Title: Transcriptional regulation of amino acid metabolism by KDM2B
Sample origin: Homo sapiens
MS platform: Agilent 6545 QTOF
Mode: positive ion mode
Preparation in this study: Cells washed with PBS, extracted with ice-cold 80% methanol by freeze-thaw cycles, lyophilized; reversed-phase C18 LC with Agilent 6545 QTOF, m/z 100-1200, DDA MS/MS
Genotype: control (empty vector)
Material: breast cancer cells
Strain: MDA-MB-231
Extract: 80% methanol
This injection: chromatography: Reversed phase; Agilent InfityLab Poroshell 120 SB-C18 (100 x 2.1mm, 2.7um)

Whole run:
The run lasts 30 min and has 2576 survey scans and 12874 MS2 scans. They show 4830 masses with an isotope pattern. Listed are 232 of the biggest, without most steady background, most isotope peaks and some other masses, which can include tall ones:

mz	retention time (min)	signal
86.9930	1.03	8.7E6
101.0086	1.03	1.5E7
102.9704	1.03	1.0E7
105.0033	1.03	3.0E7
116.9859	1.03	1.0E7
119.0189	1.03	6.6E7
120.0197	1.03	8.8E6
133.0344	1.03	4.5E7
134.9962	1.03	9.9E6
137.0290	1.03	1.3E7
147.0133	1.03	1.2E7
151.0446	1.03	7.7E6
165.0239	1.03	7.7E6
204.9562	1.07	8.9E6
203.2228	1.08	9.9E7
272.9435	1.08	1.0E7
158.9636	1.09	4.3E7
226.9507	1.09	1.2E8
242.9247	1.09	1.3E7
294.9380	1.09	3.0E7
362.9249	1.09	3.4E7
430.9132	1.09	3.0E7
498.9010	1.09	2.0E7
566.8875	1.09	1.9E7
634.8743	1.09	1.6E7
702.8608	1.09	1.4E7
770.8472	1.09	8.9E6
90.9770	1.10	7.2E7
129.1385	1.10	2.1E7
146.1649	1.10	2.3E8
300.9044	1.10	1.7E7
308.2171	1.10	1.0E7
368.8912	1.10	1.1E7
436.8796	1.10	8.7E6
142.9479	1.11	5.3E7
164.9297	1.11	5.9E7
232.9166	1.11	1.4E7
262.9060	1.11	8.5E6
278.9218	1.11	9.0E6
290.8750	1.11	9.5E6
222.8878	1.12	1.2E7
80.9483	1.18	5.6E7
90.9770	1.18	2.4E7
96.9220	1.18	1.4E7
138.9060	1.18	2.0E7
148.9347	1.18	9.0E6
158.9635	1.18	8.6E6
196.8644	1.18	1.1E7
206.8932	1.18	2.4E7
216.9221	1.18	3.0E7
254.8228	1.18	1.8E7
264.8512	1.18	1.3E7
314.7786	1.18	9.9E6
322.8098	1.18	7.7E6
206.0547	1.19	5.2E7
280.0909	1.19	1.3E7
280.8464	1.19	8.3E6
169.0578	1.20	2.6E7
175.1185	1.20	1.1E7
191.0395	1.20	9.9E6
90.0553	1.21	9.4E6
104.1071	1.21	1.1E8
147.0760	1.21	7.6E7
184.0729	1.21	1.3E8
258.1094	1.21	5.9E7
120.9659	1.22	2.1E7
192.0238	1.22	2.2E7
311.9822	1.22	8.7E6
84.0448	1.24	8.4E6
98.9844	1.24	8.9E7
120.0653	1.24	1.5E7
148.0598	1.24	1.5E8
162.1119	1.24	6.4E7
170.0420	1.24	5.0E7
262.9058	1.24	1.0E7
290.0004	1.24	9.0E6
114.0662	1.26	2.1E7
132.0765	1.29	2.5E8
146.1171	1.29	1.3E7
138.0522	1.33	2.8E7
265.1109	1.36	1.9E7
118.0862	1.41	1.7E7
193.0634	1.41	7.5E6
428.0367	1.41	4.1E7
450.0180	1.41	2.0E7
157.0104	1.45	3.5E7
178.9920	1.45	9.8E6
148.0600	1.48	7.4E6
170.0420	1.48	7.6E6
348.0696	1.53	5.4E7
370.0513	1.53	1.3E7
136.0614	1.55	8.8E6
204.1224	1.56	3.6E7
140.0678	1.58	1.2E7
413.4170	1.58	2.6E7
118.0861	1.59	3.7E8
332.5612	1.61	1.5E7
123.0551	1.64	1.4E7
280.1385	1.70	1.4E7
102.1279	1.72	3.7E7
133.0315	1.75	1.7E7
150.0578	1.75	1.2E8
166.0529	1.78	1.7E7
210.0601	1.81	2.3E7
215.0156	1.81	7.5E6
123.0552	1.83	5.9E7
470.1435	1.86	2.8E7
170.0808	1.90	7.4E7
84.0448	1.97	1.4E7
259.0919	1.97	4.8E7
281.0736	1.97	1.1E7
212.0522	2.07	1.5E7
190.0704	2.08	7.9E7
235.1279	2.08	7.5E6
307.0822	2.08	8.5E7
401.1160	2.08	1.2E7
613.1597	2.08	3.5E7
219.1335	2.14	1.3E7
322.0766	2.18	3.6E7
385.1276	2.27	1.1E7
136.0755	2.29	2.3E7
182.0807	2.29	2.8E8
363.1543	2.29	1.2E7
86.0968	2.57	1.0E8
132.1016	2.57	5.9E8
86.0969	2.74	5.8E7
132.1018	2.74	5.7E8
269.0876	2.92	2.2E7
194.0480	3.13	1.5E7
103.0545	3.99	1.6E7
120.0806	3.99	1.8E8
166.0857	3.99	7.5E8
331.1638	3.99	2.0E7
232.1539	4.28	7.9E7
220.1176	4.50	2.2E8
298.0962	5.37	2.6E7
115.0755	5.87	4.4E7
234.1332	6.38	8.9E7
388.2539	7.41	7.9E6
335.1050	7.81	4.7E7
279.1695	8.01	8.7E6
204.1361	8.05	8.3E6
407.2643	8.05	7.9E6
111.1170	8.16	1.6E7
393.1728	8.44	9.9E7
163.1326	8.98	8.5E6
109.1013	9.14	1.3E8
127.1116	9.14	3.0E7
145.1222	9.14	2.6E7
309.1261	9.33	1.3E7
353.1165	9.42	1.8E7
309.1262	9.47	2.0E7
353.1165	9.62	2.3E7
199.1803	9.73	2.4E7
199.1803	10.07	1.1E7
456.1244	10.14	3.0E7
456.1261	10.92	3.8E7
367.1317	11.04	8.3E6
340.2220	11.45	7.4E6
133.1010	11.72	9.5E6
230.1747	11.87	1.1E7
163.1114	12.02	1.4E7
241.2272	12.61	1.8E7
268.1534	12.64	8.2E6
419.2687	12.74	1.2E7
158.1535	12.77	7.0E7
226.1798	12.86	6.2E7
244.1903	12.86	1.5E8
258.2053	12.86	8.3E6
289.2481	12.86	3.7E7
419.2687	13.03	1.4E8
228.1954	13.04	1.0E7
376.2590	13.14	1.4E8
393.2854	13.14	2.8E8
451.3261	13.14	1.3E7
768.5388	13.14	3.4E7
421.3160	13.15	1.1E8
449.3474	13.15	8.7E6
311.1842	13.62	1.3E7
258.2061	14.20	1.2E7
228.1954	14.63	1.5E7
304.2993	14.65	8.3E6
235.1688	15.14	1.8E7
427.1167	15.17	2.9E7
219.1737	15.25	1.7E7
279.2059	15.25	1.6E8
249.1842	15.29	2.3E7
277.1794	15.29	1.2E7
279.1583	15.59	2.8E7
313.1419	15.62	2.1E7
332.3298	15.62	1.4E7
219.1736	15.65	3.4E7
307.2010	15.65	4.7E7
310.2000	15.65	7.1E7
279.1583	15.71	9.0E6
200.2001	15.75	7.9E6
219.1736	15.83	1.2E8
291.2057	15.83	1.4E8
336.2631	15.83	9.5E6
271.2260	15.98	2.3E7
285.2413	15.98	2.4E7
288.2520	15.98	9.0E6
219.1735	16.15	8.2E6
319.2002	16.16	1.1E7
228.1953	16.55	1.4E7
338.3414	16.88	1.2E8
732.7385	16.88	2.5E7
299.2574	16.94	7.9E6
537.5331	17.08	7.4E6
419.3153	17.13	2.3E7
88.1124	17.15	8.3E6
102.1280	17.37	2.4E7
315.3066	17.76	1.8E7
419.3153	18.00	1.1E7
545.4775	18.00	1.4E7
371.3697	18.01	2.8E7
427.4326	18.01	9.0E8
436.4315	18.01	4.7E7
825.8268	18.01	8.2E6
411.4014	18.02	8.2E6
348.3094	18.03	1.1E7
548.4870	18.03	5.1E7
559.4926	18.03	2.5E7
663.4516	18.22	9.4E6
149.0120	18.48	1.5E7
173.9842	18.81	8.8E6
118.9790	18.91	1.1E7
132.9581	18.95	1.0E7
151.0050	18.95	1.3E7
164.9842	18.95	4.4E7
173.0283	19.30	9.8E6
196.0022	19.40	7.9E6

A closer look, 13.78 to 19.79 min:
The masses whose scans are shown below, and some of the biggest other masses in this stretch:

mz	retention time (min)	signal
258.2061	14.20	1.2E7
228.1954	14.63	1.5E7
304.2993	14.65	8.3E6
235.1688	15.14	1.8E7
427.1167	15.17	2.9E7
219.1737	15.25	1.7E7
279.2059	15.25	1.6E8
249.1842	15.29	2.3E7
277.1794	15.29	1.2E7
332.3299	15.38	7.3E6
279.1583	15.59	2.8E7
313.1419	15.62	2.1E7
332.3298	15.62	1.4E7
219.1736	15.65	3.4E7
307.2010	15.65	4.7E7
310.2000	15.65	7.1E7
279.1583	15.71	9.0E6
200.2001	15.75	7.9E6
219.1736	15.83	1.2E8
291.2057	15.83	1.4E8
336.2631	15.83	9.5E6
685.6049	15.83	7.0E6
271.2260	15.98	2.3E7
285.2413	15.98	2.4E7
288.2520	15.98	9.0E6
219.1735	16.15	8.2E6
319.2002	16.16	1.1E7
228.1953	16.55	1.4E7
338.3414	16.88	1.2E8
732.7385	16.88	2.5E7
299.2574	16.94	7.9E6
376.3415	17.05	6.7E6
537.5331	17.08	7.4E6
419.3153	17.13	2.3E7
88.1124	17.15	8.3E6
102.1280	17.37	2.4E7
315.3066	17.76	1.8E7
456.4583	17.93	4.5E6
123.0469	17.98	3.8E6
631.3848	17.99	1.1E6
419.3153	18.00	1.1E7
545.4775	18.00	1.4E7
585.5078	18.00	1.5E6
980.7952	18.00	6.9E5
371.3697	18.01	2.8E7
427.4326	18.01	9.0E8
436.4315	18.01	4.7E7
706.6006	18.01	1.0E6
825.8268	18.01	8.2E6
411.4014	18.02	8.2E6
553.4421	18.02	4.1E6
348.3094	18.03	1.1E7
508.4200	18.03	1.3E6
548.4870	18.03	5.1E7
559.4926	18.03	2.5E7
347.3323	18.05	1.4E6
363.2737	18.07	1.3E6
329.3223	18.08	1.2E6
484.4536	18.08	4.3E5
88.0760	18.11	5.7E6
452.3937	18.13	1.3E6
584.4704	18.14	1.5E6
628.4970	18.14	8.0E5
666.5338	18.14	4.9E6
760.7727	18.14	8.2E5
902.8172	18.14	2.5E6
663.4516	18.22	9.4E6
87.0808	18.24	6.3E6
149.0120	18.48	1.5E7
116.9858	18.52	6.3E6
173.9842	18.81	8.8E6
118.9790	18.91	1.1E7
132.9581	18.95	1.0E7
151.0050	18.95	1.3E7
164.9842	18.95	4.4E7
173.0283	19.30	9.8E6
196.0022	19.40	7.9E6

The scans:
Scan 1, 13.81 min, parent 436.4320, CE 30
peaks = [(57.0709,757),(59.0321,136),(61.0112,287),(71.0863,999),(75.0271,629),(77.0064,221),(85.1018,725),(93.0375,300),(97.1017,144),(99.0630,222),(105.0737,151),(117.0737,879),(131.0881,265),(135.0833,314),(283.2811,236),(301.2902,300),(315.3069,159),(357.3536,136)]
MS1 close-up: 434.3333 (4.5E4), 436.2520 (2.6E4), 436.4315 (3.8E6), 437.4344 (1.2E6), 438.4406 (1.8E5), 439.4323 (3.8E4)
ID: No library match. No formula scored well. Low-mass fragments fit 97.1017 C7H13+, 85.1018 C6H13+.

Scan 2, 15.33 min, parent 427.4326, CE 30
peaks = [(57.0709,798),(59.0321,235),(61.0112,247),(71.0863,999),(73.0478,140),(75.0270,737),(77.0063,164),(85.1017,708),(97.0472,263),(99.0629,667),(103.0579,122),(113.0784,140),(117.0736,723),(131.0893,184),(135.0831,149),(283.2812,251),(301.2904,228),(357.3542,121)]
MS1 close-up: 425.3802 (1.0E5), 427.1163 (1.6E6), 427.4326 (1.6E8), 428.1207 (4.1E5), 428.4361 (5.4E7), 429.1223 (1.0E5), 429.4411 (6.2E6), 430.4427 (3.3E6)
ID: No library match. No formula scored well. Low-mass fragments fit 85.1017 C6H13+, 71.0863 C5H11+.

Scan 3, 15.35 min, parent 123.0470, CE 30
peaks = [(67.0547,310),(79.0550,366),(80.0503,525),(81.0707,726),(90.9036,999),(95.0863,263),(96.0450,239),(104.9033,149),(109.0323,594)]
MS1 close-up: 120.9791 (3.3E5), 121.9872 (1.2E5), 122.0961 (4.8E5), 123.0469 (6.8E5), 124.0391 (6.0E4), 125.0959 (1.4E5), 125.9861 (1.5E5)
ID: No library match. No formula scored well.

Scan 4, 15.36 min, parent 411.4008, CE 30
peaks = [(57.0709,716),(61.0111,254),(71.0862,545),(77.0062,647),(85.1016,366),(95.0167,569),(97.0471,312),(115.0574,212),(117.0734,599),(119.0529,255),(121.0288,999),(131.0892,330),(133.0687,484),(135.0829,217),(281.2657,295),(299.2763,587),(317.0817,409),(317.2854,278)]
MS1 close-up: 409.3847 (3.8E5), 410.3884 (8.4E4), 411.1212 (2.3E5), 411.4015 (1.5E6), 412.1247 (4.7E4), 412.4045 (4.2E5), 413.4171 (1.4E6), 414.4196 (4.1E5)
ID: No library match. No formula scored well. Low-mass fragments fit 85.1016 C6H13+, 71.0862 C5H11+.

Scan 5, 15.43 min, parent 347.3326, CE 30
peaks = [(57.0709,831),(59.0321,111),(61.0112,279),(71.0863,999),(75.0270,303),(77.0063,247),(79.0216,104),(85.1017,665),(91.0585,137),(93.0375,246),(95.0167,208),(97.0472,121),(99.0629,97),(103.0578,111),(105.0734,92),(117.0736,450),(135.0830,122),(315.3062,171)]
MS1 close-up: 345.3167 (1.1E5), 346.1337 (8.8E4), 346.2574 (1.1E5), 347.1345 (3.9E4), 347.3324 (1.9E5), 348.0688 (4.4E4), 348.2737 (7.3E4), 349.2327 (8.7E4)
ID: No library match. No formula scored well. Low-mass fragments fit 85.1017 C6H13+, 71.0863 C5H11+.

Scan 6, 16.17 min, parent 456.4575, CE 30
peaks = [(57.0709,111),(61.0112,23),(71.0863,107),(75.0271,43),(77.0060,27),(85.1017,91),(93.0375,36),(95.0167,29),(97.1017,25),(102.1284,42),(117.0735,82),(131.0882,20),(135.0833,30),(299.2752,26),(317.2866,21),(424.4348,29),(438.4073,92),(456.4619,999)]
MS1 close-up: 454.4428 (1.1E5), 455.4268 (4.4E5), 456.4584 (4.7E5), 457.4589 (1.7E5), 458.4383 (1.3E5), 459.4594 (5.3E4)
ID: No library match. No formula scored well. Precursor loses CH4O to 424.4348. Low-mass fragments fit 102.1284 C6H16N+, 97.1017 C7H13+, 85.1017 C6H13+, 71.0863 C5H11+.

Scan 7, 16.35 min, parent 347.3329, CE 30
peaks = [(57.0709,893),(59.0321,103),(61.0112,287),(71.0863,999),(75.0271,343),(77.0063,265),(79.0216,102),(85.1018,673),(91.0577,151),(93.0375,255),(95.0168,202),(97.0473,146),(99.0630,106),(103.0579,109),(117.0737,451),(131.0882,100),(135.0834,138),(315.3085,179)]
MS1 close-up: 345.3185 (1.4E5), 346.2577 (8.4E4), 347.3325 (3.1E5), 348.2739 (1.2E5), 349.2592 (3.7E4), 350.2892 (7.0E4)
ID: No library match. No formula scored well. Precursor loses CH4O to 315.3085. Low-mass fragments fit 85.1018 C6H13+, 71.0863 C5H11+.

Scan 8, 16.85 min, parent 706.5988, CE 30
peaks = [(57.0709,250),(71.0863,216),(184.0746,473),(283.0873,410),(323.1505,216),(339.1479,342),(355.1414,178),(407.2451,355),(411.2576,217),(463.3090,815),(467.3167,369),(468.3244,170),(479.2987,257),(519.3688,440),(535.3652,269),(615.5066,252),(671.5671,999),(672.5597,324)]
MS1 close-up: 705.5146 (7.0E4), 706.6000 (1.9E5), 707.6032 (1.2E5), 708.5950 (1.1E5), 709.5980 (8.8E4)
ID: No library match. No formula scored well. Precursor loses H2O + NH3 to 671.5671.

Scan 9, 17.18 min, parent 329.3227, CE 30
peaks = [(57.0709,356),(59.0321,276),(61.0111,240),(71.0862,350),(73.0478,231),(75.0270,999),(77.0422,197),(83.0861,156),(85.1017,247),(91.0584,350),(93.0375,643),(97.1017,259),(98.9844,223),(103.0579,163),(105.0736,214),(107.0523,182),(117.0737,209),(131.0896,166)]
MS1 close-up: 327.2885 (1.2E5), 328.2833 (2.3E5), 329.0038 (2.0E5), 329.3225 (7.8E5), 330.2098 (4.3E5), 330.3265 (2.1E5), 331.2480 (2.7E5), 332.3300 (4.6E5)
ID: Tentative composition C20H42NO2+. What was isolated is the M+1 isotope of that ion.

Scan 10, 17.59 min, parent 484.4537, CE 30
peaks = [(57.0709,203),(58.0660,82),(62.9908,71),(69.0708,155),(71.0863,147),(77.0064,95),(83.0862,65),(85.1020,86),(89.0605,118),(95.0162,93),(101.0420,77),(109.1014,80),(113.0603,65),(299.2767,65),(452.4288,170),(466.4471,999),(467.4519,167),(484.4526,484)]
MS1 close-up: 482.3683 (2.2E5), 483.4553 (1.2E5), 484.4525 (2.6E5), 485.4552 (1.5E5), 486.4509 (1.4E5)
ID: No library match. Tentative formulas, best first: C30H62NOS+, score 0.24. Precursor loses H2O to 466.4471. Low-mass fragments fit 113.0603 C6H9O2+, 109.1014 C8H13+, 89.0605 C4H9O2+, 85.1020 C6H13+, 83.0862 C6H11+, 71.0863 C5H11+.

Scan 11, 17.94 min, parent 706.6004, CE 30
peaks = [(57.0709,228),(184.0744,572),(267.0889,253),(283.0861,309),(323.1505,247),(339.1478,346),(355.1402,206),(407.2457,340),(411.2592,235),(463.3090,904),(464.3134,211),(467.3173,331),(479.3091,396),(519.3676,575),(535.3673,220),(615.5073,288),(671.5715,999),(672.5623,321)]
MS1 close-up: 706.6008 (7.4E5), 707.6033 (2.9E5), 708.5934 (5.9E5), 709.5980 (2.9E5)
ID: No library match. No formula scored well.

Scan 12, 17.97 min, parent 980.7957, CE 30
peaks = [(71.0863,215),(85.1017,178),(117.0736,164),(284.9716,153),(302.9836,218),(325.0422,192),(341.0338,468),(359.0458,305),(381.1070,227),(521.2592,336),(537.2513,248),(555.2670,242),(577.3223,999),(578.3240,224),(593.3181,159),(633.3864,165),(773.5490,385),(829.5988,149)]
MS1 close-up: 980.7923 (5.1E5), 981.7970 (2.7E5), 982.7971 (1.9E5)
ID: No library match. No formula scored well. Low-mass fragments fit 85.1017 C6H13+, 71.0863 C5H11+.

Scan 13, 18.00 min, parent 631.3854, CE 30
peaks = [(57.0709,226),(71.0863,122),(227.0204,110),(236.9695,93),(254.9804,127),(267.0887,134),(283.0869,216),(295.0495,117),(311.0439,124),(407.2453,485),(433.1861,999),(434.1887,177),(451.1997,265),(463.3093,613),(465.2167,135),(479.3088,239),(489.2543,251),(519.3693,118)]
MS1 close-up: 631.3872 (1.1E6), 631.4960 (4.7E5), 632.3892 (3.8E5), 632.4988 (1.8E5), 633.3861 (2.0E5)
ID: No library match. No formula scored well. Low-mass fragments fit 71.0863 C5H11+.

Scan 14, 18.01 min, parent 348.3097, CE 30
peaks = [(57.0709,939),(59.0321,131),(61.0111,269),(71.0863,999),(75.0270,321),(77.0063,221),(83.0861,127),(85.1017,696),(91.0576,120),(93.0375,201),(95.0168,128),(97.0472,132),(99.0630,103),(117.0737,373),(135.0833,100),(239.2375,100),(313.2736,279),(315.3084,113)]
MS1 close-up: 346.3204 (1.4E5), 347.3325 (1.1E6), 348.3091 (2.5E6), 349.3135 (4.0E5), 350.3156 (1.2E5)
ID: Likely formula C19H38O4 ([M+NH4]+, ion C19H42NO4+).
Peak assignments:
- 57.0709: C4H9+
- 71.0863: C5H11+
- 83.0861: C6H11+
- 85.1017: C6H13+
- 239.2375: C16H31O+

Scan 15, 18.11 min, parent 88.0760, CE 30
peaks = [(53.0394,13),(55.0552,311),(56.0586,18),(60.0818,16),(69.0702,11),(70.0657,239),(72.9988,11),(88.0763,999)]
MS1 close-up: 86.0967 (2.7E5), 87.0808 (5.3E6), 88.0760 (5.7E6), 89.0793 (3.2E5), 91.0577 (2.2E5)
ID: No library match. No formula scored well. Precursor loses H2O to 70.0657. Low-mass fragments fit 70.0657 C4H8N+.

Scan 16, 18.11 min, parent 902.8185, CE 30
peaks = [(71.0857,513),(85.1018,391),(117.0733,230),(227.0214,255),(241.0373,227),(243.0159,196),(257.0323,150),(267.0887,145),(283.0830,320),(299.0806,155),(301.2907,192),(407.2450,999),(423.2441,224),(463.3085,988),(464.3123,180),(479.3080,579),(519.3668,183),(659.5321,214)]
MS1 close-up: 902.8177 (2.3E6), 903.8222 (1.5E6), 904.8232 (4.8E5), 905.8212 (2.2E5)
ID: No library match. No formula scored well. Low-mass fragments fit 85.1018 C6H13+, 71.0857 C5H11+.

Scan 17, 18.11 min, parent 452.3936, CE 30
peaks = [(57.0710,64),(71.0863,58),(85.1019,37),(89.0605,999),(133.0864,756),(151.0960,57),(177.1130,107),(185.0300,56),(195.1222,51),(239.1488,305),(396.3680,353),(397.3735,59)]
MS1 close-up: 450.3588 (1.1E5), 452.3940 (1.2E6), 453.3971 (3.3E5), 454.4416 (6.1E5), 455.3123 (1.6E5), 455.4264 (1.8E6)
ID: Tentatively CCCCCCCCCCCCCCOCCOCCOCCOCCOCCO or a related isomer (C24H50O6, [M+NH4]+).
Peak assignments:
- 57.0710: C4H9+
- 71.0863: C5H11+
- 151.0960: C6H15O4+
- 239.1488: C10H23O6+
Possible structures for C24H50O6 [M+NH4]+ (probability):
- CCCCCCCCCCCCCCOCCOCCOCCOCCOCCO: 0.32
- other: 0.68

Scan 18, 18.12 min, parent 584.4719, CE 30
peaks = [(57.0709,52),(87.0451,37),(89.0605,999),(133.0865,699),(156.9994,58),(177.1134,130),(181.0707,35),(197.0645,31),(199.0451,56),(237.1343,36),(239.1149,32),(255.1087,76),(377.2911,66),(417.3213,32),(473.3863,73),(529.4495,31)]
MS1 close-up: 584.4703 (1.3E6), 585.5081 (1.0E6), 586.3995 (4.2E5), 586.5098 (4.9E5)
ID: Tentatively CCCCCCCCCCCCCCOCCOCCOCCOCCOCCOCCOCCOCCO or a related isomer (C30H62O9, [M+NH4]+). Likely class: Organooxygen compounds.
Peak assignments:
- 57.0709: C4H9+
- 89.0605: C4H9O2+
- 133.0865: C6H13O3+
- 177.1134: C8H17O4+
- 199.0451: C5H11O8+
- 255.1087: C9H19O8+
- 473.3863: C27H53O6+

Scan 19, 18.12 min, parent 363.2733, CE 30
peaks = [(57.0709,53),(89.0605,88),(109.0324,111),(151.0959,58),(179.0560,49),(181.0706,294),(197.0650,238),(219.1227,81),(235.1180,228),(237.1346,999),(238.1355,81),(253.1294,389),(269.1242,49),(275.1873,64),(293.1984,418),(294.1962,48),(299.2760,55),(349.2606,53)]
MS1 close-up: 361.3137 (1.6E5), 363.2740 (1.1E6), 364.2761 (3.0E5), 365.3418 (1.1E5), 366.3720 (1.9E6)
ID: Tentative composition C19H39O6+. The call may need more than this one scan.
Peak assignments:
- 57.0709: C4H9+
- 89.0605: C4H9O2+
- 179.0560: C6H11O6+
- 181.0706: C6H13O6+
- 219.1227: C10H19O5+
- 235.1180: C10H19O6+
- 237.1346: C10H21O6+
- 349.2606: C18H37O6+ loss of CH2

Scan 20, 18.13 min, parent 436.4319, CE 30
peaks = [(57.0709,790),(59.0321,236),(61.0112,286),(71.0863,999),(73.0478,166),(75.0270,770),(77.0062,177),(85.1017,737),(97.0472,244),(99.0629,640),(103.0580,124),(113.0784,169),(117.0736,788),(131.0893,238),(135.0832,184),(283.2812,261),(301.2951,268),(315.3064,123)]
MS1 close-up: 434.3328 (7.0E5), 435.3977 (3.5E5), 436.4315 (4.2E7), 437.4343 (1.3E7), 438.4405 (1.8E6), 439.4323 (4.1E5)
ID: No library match. No formula scored well. Low-mass fragments fit 85.1017 C6H13+, 71.0863 C5H11+.

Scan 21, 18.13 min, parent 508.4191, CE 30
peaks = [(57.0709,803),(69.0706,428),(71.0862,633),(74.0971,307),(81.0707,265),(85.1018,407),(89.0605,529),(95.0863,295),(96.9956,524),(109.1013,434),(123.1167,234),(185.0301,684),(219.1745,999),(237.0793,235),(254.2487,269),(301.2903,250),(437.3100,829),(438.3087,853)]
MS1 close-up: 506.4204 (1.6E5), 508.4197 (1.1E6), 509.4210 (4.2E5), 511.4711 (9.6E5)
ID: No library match. No formula scored well. Low-mass fragments fit 109.1013 C8H13+, 95.0863 C7H11+, 89.0605 C4H9O2+, 85.1018 C6H13+, 74.0971 C4H12N+, 71.0862 C5H11+, 69.0706 C5H9+.

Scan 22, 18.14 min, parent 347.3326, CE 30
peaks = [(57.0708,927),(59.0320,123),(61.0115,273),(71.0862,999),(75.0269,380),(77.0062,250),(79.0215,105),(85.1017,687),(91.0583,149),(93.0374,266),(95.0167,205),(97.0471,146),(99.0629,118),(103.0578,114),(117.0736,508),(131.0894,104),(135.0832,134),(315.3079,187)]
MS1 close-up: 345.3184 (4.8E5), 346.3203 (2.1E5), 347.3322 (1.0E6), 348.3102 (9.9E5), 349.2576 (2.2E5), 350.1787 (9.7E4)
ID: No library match. No formula scored well. Precursor loses CH4O to 315.3079. Low-mass fragments fit 85.1017 C6H13+, 71.0862 C5H11+.

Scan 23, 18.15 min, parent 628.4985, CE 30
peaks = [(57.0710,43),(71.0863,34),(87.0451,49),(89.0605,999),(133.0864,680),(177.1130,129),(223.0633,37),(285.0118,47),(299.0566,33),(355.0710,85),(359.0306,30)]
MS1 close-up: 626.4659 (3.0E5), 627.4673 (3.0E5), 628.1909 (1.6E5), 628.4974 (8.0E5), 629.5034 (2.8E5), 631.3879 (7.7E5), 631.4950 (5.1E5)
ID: Tentatively CCCCCCCCCCCCCCOCCOCCOCCOCCOCCOCCOCCOCCOCCO or a related isomer (C32H66O10, [M+NH4]+). Likely class: Organooxygen compounds.
Peak assignments:
- 57.0710: C4H9+
- 87.0451: C4H7O2+
- 89.0605: C4H9O2+
- 133.0864: C6H13O3+
- 177.1130: C8H17O4+

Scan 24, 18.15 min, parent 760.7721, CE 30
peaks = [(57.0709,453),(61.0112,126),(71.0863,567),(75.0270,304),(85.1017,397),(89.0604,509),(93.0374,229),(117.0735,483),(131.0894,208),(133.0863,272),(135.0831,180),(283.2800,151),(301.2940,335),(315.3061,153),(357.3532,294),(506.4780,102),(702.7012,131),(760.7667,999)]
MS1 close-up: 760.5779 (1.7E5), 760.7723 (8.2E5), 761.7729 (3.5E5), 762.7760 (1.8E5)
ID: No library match. No formula scored well. Low-mass fragments fit 133.0863 C6H13O3+, 89.0604 C4H9O2+, 85.1017 C6H13+, 71.0863 C5H11+.

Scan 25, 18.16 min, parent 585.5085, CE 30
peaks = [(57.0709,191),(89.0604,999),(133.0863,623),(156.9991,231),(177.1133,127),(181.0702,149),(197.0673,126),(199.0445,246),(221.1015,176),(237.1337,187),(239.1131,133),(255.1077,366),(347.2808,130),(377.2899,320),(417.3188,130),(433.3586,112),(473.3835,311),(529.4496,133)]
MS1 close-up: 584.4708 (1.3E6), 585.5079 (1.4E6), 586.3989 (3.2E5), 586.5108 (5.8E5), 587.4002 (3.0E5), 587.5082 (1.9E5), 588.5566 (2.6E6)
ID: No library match. No formula scored well. Precursor loses C4H8 to 529.4496. Low-mass fragments fit 133.0863 C6H13O3+, 89.0604 C4H9O2+.

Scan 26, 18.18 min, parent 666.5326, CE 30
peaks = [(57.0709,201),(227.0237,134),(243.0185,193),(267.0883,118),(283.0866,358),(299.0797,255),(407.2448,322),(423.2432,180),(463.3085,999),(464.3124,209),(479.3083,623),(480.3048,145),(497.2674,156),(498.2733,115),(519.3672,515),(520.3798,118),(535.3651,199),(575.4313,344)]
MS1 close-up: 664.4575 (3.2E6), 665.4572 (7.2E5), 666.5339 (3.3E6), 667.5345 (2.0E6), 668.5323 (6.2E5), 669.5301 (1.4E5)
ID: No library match. No formula scored well.

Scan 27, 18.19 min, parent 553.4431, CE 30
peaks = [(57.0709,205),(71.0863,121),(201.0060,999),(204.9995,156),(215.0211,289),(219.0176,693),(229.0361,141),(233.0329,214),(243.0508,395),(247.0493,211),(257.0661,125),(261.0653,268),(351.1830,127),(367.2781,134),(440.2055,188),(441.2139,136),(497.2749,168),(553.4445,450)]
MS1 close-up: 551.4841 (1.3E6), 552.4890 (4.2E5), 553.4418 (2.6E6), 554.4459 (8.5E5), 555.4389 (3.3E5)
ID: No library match. No formula scored well.

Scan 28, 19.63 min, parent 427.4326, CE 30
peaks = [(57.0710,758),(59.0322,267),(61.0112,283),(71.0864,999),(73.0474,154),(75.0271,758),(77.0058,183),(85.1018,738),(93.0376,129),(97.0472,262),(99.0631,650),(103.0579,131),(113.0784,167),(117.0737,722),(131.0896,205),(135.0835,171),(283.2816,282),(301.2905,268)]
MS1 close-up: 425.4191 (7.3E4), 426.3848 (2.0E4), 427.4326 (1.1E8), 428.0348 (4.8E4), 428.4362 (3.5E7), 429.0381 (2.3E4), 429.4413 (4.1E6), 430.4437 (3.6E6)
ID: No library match. No formula scored well. Low-mass fragments fit 85.1018 C6H13+.

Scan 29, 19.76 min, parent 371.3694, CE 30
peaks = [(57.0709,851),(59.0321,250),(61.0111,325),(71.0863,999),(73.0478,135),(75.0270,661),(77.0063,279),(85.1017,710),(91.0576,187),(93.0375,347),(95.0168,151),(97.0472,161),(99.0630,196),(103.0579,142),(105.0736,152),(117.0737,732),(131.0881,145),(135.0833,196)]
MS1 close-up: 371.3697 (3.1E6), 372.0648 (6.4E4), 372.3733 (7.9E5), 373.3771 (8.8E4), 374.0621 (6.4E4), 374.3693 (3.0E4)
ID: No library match. No formula scored well. Low-mass fragments fit 85.1017 C6H13+, 71.0863 C5H11+.

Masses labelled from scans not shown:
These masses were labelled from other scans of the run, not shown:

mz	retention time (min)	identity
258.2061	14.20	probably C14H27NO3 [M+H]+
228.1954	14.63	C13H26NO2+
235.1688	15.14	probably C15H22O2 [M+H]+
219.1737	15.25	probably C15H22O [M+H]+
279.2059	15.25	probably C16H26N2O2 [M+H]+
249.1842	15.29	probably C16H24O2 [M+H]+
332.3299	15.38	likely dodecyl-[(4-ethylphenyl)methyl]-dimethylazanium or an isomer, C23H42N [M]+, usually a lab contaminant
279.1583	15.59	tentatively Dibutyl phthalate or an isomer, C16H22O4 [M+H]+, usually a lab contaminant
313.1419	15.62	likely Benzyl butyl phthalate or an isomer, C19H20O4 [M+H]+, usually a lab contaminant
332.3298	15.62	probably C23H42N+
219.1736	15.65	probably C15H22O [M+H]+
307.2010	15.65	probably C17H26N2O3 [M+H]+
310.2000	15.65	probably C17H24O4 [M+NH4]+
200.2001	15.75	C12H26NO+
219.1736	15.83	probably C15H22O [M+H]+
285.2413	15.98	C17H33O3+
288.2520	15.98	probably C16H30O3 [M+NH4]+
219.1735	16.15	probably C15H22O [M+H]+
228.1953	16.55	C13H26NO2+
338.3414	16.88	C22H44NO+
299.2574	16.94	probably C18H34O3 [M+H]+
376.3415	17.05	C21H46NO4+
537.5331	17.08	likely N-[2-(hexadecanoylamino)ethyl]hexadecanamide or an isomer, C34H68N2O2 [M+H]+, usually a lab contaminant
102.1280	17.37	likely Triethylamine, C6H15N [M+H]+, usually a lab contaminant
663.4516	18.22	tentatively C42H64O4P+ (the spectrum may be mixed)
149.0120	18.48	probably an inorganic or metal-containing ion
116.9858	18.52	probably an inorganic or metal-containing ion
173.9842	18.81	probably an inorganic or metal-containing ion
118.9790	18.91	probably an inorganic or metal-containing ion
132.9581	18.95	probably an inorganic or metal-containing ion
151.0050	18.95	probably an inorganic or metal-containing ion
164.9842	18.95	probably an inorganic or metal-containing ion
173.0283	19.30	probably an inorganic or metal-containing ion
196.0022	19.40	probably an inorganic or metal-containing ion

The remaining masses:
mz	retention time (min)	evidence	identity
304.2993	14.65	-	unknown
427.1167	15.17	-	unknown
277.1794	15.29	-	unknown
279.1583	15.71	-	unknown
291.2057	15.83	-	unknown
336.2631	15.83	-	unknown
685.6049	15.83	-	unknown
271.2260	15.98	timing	probably [M+H]+ of the molecule that gives 288.2520 (C16H30O3)
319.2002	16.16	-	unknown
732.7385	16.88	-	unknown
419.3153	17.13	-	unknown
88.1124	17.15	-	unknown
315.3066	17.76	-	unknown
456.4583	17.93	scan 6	unknown
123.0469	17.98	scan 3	unknown
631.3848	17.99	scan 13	unknown
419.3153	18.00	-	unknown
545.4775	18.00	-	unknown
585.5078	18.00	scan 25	unknown
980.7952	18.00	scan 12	unknown
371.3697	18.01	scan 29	unknown
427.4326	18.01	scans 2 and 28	unknown
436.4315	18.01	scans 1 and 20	unknown
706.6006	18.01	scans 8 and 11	unknown
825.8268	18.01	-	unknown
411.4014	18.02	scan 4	unknown
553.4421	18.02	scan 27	unknown
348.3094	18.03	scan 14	probably C19H38O4 [M+NH4]+
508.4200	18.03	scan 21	unknown
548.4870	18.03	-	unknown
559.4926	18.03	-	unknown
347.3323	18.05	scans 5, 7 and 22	unknown
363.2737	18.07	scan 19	tentatively C19H39O6+
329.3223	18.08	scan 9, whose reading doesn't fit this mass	unknown
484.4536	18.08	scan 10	unknown
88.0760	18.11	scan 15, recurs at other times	unknown (perhaps background, or a peak's tail)
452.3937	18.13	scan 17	tentatively CCCCCCCCCCCCCCOCCOCCOCCOCCOCCO or an isomer, C24H50O6 [M+NH4]+, usually a lab contaminant
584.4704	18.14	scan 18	tentatively CCCCCCCCCCCCCCOCCOCCOCCOCCOCCOCCOCCOCCO or an isomer, C30H62O9 [M+NH4]+, usually a lab contaminant
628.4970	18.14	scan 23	tentatively CCCCCCCCCCCCCCOCCOCCOCCOCCOCCOCCOCCOCCOCCO or an isomer, C32H66O10 [M+NH4]+, usually a lab contaminant
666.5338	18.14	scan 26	unknown
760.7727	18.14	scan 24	unknown
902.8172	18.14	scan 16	unknown
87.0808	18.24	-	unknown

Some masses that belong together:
- At 15.98 min, 2 masses probably come from one molecule, C16H30O3: 288.2520 [M+NH4]+ and 271.2260 [M+H]+.